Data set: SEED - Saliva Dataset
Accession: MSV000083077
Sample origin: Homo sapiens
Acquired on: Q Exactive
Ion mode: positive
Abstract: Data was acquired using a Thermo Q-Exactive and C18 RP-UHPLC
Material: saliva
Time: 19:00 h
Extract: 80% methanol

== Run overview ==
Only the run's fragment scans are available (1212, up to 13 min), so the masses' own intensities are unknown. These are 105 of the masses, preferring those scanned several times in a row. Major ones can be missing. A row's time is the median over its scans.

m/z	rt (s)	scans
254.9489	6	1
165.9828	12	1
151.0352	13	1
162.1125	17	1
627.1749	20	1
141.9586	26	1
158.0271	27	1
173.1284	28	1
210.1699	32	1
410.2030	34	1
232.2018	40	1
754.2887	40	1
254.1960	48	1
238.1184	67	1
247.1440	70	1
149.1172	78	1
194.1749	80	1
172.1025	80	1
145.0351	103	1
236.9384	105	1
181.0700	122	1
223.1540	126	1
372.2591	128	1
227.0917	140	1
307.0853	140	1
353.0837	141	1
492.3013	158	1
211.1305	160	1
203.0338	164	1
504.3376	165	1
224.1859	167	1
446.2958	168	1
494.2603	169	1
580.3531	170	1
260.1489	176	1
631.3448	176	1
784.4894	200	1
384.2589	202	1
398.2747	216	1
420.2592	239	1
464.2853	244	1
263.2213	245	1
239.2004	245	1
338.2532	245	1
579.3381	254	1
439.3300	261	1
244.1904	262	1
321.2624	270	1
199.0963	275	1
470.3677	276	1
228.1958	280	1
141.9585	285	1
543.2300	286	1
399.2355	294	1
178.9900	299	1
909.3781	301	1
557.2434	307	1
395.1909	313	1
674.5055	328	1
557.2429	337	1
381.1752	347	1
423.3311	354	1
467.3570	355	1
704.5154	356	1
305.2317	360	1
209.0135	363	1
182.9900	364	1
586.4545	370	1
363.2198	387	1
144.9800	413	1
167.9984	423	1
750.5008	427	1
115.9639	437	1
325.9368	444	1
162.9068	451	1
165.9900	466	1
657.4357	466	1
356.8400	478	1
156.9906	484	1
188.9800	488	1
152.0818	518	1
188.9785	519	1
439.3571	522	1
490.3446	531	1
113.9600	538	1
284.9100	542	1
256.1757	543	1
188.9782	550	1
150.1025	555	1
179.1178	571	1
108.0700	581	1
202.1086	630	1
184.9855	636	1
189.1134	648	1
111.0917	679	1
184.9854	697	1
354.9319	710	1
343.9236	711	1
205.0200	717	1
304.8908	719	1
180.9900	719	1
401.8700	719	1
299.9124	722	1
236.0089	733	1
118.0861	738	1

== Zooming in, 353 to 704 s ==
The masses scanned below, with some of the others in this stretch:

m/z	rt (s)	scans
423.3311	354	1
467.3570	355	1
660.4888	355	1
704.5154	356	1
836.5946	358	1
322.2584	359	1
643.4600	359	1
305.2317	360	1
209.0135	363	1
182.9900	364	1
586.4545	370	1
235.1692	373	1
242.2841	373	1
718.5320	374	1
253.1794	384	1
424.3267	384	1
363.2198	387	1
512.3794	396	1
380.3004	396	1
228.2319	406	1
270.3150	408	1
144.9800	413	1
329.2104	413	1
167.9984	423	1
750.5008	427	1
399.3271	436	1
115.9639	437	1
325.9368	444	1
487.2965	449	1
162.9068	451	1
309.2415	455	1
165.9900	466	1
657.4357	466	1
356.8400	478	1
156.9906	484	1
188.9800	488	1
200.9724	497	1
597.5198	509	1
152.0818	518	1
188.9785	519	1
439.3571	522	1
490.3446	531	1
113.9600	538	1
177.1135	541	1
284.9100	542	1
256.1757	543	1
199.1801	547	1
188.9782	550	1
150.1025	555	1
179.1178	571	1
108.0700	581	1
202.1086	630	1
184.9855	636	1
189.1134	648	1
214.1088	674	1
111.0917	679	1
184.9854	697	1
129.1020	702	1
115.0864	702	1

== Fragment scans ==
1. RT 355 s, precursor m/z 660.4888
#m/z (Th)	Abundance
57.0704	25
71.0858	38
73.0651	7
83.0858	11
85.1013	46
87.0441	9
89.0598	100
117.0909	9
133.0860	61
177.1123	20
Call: [M+NH4]+ of C32H66O12; a weak lead is CCCCCCCCCCOCCOCCOCCOCCOCCOCCOCCOCCOCCOCCOCCO or something close to it. Class: Organooxygen compounds.
Assigned peaks: 177.1123 C8H17O4+; 133.0860 C6H13O3+; 117.0909 C6H13O2+; 89.0598 C4H9O2+; 87.0441 C4H7O2+; 85.1013 C6H13+; 83.0858 C6H11+; 73.0651 C4H9O+; 71.0858 C5H11+; 57.0704 C4H9+

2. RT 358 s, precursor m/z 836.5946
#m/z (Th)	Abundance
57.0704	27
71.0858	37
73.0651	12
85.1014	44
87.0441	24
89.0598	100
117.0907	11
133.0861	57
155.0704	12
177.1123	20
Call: C40H86NO16+; most likely C40H82O16 as [M+NH4]+. No structure assigned. Class: Organooxygen compounds.
Assigned peaks: 177.1123 C8H17O4+; 155.0704 C8H11O3+; 133.0861 C6H13O3+; 117.0907 C6H13O2+; 89.0598 C4H9O2+; 87.0441 C4H7O2+; 85.1014 C6H13+; 73.0651 C4H9O+; 71.0858 C5H11+; 57.0704 C4H9+
Chance of each structure for C40H82O16 [M+NH4]+: 0.48 CCCCCCCCCCOCCOCCOCCOCCOCCOCCOCCOCCOCCOCCOCCOCCOCCOCCOCCO; 0.52 something else

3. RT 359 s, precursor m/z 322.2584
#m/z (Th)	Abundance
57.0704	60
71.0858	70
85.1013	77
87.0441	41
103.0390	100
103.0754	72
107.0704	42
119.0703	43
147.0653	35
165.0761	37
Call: C16H36NO5+; most likely C16H32O5 as [M+NH4]+. No structure assigned.
Assigned peaks: 165.0761 C6H13O5+; 147.0653 C6H11O4+; 119.0703 C5H11O3+; 107.0704 C4H11O3+; 103.0754 C5H11O2+; 103.0390 C4H7O3+; 87.0441 C4H7O2+; 85.1013 C6H13+; 71.0858 C5H11+; 57.0704 C4H9+
Chance of each structure for C16H32O5 [M+NH4]+: 0.13 2-[2-(2-decoxyethoxy)ethoxy]acetic acid, CCCCCCCCCCOCCOCCOCC(=O)O (in silico); 0.87 something else

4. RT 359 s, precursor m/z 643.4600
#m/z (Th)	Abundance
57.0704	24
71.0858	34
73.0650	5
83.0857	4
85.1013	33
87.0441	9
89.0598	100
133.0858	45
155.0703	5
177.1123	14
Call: Elutes with scan 1, and the two masses fit one molecule, C32H66O12, as [M+NH4]+ there and [M+H]+ here. So this ion is probably C32H67O12+.
Assigned peaks: 177.1123 C8H17O4+; 155.0703 C8H11O3+; 133.0858 C6H13O3+; 89.0598 C4H9O2+; 87.0441 C4H7O2+; 85.1013 C6H13+; 83.0857 C6H11+; 73.0650 C4H9O+; 71.0858 C5H11+; 57.0704 C4H9+

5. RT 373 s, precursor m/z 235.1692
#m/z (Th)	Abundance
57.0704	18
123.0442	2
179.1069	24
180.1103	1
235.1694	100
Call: The ion is C15H23O2+.
Assigned peaks: 235.1694 C15H23O2+ precursor; 179.1069 C11H15O2+ (C4H8 lost); 123.0442 C7H7O2+; 57.0704 C4H9+

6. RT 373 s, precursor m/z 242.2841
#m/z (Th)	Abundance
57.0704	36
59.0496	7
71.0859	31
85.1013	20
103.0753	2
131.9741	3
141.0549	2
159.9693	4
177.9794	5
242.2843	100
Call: The ion is C16H36N+. Class: Organonitrogen compounds.
Assigned peaks: 242.2843 C16H36N+ precursor; 85.1013 C6H13+; 71.0859 C5H11+; 57.0704 C4H9+

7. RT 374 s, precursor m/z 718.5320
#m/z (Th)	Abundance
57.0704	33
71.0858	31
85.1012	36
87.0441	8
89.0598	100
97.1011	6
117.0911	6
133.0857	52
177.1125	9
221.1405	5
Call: C35H76NO13+; most likely C35H72O13 as [M+NH4]+. No structure assigned. Class: Organooxygen compounds.
Assigned peaks: 177.1125 C8H17O4+; 133.0857 C6H13O3+; 117.0911 C6H13O2+; 97.1011 C7H13+; 89.0598 C4H9O2+; 87.0441 C4H7O2+; 85.1012 C6H13+; 71.0858 C5H11+; 57.0704 C4H9+
Chance of each structure for C35H72O13 [M+NH4]+: 0.48 CCCCCCCCCCCOCCOCCOCCOCCOCCOCCOCCOCCOCCOCCOCCOCCO; 0.52 something else

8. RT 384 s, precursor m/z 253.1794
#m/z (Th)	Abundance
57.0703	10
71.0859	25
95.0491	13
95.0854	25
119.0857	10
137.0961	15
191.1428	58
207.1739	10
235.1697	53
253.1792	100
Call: The ion is C15H25O3+. Class: Hydroxy acids and derivatives.
Assigned peaks: 253.1792 C15H25O3+ precursor; 235.1697 C15H23O2+ (H2O lost); 207.1739 C14H23O+ (CH2O2 lost); 191.1428 C13H19O+ (C2H6O2 lost); 137.0961 C9H13O+; 119.0857 C9H11+; 95.0854 C7H11+; 95.0491 C6H7O+; 71.0859 C5H11+; 57.0703 C4H9+

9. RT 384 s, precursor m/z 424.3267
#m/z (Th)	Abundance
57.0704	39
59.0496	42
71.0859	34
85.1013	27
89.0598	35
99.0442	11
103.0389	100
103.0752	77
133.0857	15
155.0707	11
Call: C21H46NO7+; most likely C21H42O7 as [M+NH4]+. No structure assigned.
Assigned peaks: 155.0707 C8H11O3+; 133.0857 C6H13O3+; 103.0752 C5H11O2+; 103.0389 C4H7O3+; 99.0442 C5H7O2+; 89.0598 C4H9O2+; 85.1013 C6H13+; 71.0859 C5H11+; 59.0496 C3H7O+; 57.0704 C4H9+
Chance of each structure for C21H42O7 [M+NH4]+: 0.50 CCCCCCCCCCCOCCOCCOCCOCCOCC(=O)O; 0.50 something else

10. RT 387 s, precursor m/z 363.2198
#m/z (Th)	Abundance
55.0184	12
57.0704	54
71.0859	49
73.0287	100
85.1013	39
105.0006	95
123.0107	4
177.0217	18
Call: Ion formula probably C18H35O5S+.
Assigned peaks: 177.0217 C6H9O4S+; 105.0006 C3H5O2S+; 85.1013 C6H13+; 73.0287 C3H5O2+; 71.0859 C5H11+; 57.0704 C4H9+; 55.0184 C3H3O+
Chance of each structure for C18H34O5S [M+H]+: 0.17 CCCCCCCCCCCCOC(=O)CCS(=O)CCC(=O)O (in silico); 0.83 something else

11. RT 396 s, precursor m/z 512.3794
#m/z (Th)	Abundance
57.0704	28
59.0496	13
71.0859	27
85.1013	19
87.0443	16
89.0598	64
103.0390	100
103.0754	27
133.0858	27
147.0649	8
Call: C25H54NO9+; most likely C25H50O9 as [M+NH4]+. No structure assigned. Class: Carboxylic acids and derivatives.
Assigned peaks: 147.0649 C6H11O4+; 133.0858 C6H13O3+; 103.0754 C5H11O2+; 103.0390 C4H7O3+; 89.0598 C4H9O2+; 87.0443 C4H7O2+; 85.1013 C6H13+; 71.0859 C5H11+; 59.0496 C3H7O+; 57.0704 C4H9+
Chance of each structure for C25H50O9 [M+NH4]+: 0.46 CCCCCCCCCCCOCCOCCOCCOCCOCCOCCOCC(=O)O; 0.03 CCCCCCCCCCOCCOCCOCCOCCOCCOCCOCC(=O)OC; 0.51 something else

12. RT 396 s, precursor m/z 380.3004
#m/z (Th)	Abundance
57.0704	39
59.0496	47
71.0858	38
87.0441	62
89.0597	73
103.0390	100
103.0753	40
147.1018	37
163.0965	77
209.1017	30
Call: C19H42NO6+; most likely C19H38O6 as [M+NH4]+. No structure assigned. Class: Carboxylic acids and derivatives.
Assigned peaks: 209.1017 C8H17O6+; 163.0965 C7H15O4+; 147.1018 C7H15O3+; 103.0753 C5H11O2+; 103.0390 C4H7O3+; 89.0597 C4H9O2+; 87.0441 C4H7O2+; 71.0858 C5H11+; 59.0496 C3H7O+; 57.0704 C4H9+
Chance of each structure for C19H38O6 [M+NH4]+: 0.41 2-[2-[2-(2-undecoxyethoxy)ethoxy]ethoxy]acetic acid, CCCCCCCCCCCOCCOCCOCCOCC(=O)O; 0.59 something else

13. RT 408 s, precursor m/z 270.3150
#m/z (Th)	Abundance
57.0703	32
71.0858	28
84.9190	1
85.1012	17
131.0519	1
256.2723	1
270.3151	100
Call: The ion is C18H40N+. Class: Organonitrogen compounds.
Assigned peaks: 270.3151 C18H40N+ precursor; 85.1012 C6H13+; 71.0858 C5H11+; 57.0703 C4H9+

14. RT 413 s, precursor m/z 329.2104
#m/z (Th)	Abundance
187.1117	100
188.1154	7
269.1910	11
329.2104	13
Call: C21H29O3+; most likely C21H28O3 as [M+H]+. No structure assigned. Class: Prenol lipids.
Assigned peaks: 329.2104 C21H29O3+ precursor; 187.1117 C13H15O+
Chance of each structure for C21H28O3 [M+H]+: 0.49 methyl 7-oxodehydroabietate, COC(=O)C1(C)CCCC2(C)c3ccc(C(C)C)cc3C(=O)CC12; 0.14 COC(=O)C1(C)CCCC2(C)c3cc(O)c(C(C)C)cc3C=CC12; 0.06 C=C(C)c1cc(O)cc2c1CCC1C(C)(C(=O)OC)CCCC21C; 0.31 something else

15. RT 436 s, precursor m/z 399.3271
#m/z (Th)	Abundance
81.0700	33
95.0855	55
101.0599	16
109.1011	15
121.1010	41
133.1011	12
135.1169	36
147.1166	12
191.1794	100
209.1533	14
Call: The ion is C27H43O2+.
Assigned peaks: 209.1533 C13H21O2+; 191.1794 C14H23+; 147.1166 C11H15+; 135.1169 C10H15+; 133.1011 C10H13+; 121.1010 C9H13+; 109.1011 C8H13+; 101.0599 C5H9O2+; 95.0855 C7H11+; 81.0700 C6H9+
Chance of each structure for C27H44O3 [M+H-H2O]+: 0.19 3-Epicabraleahydroxylactone, CC1(C2CCC3(C)C2CCC2C4(C)CCC(O)C(C)(C)C4CCC23C)CCC(=O)O1; 0.81 something else

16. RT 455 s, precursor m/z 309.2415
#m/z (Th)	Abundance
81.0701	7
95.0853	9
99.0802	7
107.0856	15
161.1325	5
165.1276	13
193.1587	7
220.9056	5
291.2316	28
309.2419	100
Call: The ion is C19H33O3+.
Assigned peaks: 309.2419 C19H33O3+ precursor; 291.2316 C19H31O2+ (H2O lost); 193.1587 C13H21O+; 165.1276 C11H17O+; 161.1325 C12H17+; 107.0856 C8H11+; 99.0802 C6H11O+; 95.0853 C7H11+; 81.0701 C6H9+

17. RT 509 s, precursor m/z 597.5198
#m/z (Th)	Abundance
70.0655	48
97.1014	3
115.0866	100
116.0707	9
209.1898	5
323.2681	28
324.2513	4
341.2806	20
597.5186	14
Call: C35H69N2O5+; most likely C35H68N2O5 as [M+H]+. No structure assigned. Class: Carboxylic acids and derivatives.
Assigned peaks: 597.5186 C35H69N2O5+ precursor; 341.2806 C19H37N2O3+; 209.1898 C14H25O+; 116.0707 C5H10NO2+; 115.0866 C5H11N2O+; 70.0655 C4H8N+
Chance of each structure for C35H68N2O5 [M+H]+: 0.17 CCCCCCCCCCCCCCCC(=O)OC(CCCCCCCCCCC)CC(=O)NC(CCCN)C(=O)O (in silico); 0.13 CCCCCCCCCCCCCCCC(=O)OC(CCCCCC)CCCCCCC(=O)NC(CCCN)C(=O)O; 0.70 something else

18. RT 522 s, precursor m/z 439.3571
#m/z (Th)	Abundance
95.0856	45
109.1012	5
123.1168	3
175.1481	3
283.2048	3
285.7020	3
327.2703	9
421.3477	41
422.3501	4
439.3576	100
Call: The ion is C30H47O2+.
Assigned peaks: 439.3576 C30H47O2+ precursor; 421.3477 C30H45O+ (H2O lost); 283.2048 C20H27O+; 175.1481 C13H19+; 123.1168 C9H15+; 109.1012 C8H13+; 95.0856 C7H11+

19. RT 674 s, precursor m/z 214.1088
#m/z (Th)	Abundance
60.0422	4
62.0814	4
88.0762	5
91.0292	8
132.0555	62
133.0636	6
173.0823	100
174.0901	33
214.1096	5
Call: The ion is C11H12N5+.
Assigned peaks: 214.1096 C11H12N5+ precursor; 174.0901 C9H10N4+•; 173.0823 C9H9N4+ (C2H3N lost); 132.0555 C7H6N3+ (C4H6N2 lost); 91.0292 C5H3N2+

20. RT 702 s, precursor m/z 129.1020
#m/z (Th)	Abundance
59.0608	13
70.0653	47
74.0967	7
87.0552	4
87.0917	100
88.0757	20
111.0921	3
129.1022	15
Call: The ion is C6H13N2O+.
Assigned peaks: 129.1022 C6H13N2O+ precursor; 88.0757 C4H10NO+ (C2H3N lost); 87.0917 C4H11N2+ (C2H2O lost); 74.0967 C4H12N+ (C2HNO lost); 70.0653 C4H8N+ (C2H5NO lost); 59.0608 C2H7N2+ (C4H6O lost)

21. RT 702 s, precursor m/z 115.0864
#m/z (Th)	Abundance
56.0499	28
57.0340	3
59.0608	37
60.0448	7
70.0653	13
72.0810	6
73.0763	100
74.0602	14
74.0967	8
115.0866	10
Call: C5H11N2O+; most likely C5H10N2O as [M+H]+. No structure assigned.
Assigned peaks: 115.0866 C5H11N2O+ precursor; 74.0602 C3H8NO+ (C2H3N lost); 73.0763 C3H9N2+ (C2H2O lost); 72.0810 C4H10N+ (HNCO lost); 70.0653 C4H8N+ (CH3NO lost); 60.0448 C2H6NO+ (C3H5N lost); 59.0608 C2H7N2+ (C3H4O lost); 56.0499 C3H6N+ (C2H5NO lost)
Chance of each structure for C5H10N2O [M+H]+: 0.06 N-(1-aminopropylidene)acetamide, CCC(N)=NC(C)=O; 0.05 N-ethanimidoyl-N-methylacetamide, CC(=N)N(C)C(C)=O; 0.89 something else

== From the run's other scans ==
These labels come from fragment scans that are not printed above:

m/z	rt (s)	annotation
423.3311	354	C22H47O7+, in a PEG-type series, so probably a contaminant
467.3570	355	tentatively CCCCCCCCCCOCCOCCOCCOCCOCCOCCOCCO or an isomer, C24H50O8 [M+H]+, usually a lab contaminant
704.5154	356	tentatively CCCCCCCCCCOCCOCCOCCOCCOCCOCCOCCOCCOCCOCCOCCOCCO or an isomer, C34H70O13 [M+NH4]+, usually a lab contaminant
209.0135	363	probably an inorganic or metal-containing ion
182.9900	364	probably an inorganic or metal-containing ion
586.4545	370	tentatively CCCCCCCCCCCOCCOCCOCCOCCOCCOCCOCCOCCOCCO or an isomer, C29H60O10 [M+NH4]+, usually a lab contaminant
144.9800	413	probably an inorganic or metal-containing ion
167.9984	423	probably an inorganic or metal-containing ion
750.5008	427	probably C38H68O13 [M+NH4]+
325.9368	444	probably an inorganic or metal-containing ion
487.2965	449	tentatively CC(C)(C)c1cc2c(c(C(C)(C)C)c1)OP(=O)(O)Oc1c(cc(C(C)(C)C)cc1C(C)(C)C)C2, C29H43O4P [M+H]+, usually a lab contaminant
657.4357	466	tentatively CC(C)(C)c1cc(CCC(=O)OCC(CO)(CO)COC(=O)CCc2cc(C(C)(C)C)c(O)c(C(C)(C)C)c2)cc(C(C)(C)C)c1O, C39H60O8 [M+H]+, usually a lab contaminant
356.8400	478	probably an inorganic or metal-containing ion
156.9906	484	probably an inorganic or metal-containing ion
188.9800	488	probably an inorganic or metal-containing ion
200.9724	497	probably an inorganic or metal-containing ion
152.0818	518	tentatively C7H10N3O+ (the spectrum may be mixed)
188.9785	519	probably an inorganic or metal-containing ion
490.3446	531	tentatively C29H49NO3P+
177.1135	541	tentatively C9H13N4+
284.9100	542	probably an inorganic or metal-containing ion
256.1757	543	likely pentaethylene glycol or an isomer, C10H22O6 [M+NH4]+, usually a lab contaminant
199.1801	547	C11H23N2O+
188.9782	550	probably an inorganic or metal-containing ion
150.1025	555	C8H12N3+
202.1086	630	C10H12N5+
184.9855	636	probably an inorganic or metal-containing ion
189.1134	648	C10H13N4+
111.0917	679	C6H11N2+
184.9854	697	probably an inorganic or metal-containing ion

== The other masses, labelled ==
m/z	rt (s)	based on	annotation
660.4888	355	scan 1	tentatively CCCCCCCCCCOCCOCCOCCOCCOCCOCCOCCOCCOCCOCCOCCO or an isomer, C32H66O12 [M+NH4]+, usually a lab contaminant
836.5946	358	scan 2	probably C40H82O16 [M+NH4]+
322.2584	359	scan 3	probably C16H32O5 [M+NH4]+, in a PEG-type series, so probably a contaminant
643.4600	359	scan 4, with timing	probably [M+H]+ of the molecule that gives 660.4888 (tentatively CCCCCCCCCCOCCOCCOCCOCCOCCOCCOCCOCCOCCOCCOCCO or an isomer), usually a lab contaminant
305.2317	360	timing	probably [M+H]+ of the molecule that gives 322.2584 (C16H32O5), in a PEG-type series, so probably a contaminant
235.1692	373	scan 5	C15H23O2+
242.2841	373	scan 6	C16H36N+
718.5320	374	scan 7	probably C35H72O13 [M+NH4]+
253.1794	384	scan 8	C15H25O3+
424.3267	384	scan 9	probably C21H42O7 [M+NH4]+
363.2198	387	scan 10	tentatively C18H35O5S+
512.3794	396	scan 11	probably C25H50O9 [M+NH4]+
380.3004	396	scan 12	probably C19H38O6 [M+NH4]+
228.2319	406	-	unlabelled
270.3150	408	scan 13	C18H40N+
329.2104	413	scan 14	probably C21H28O3 [M+H]+
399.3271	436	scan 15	C27H43O2+
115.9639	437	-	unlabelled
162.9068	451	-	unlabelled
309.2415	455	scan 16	C19H33O3+
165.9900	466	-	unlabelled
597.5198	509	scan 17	probably C35H68N2O5 [M+H]+
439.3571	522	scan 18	C30H47O2+
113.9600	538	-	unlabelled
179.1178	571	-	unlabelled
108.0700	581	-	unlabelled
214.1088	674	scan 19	C11H12N5+
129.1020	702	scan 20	C6H13N2O+
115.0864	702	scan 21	probably C5H10N2O [M+H]+

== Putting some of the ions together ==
- At 355 s, 2 masses probably come from one molecule, tentatively CCCCCCCCCCOCCOCCOCCOCCOCCOCCOCCOCCOCCOCCOCCO or an isomer (C32H66O12), usually a lab contaminant: 660.4888 [M+NH4]+ and 643.4600 [M+H]+.
- At 359 s, 2 masses probably come from one molecule, C16H32O5, in a PEG-type series, so probably a contaminant: 322.2584 [M+NH4]+ and 305.2317 [M+H]+.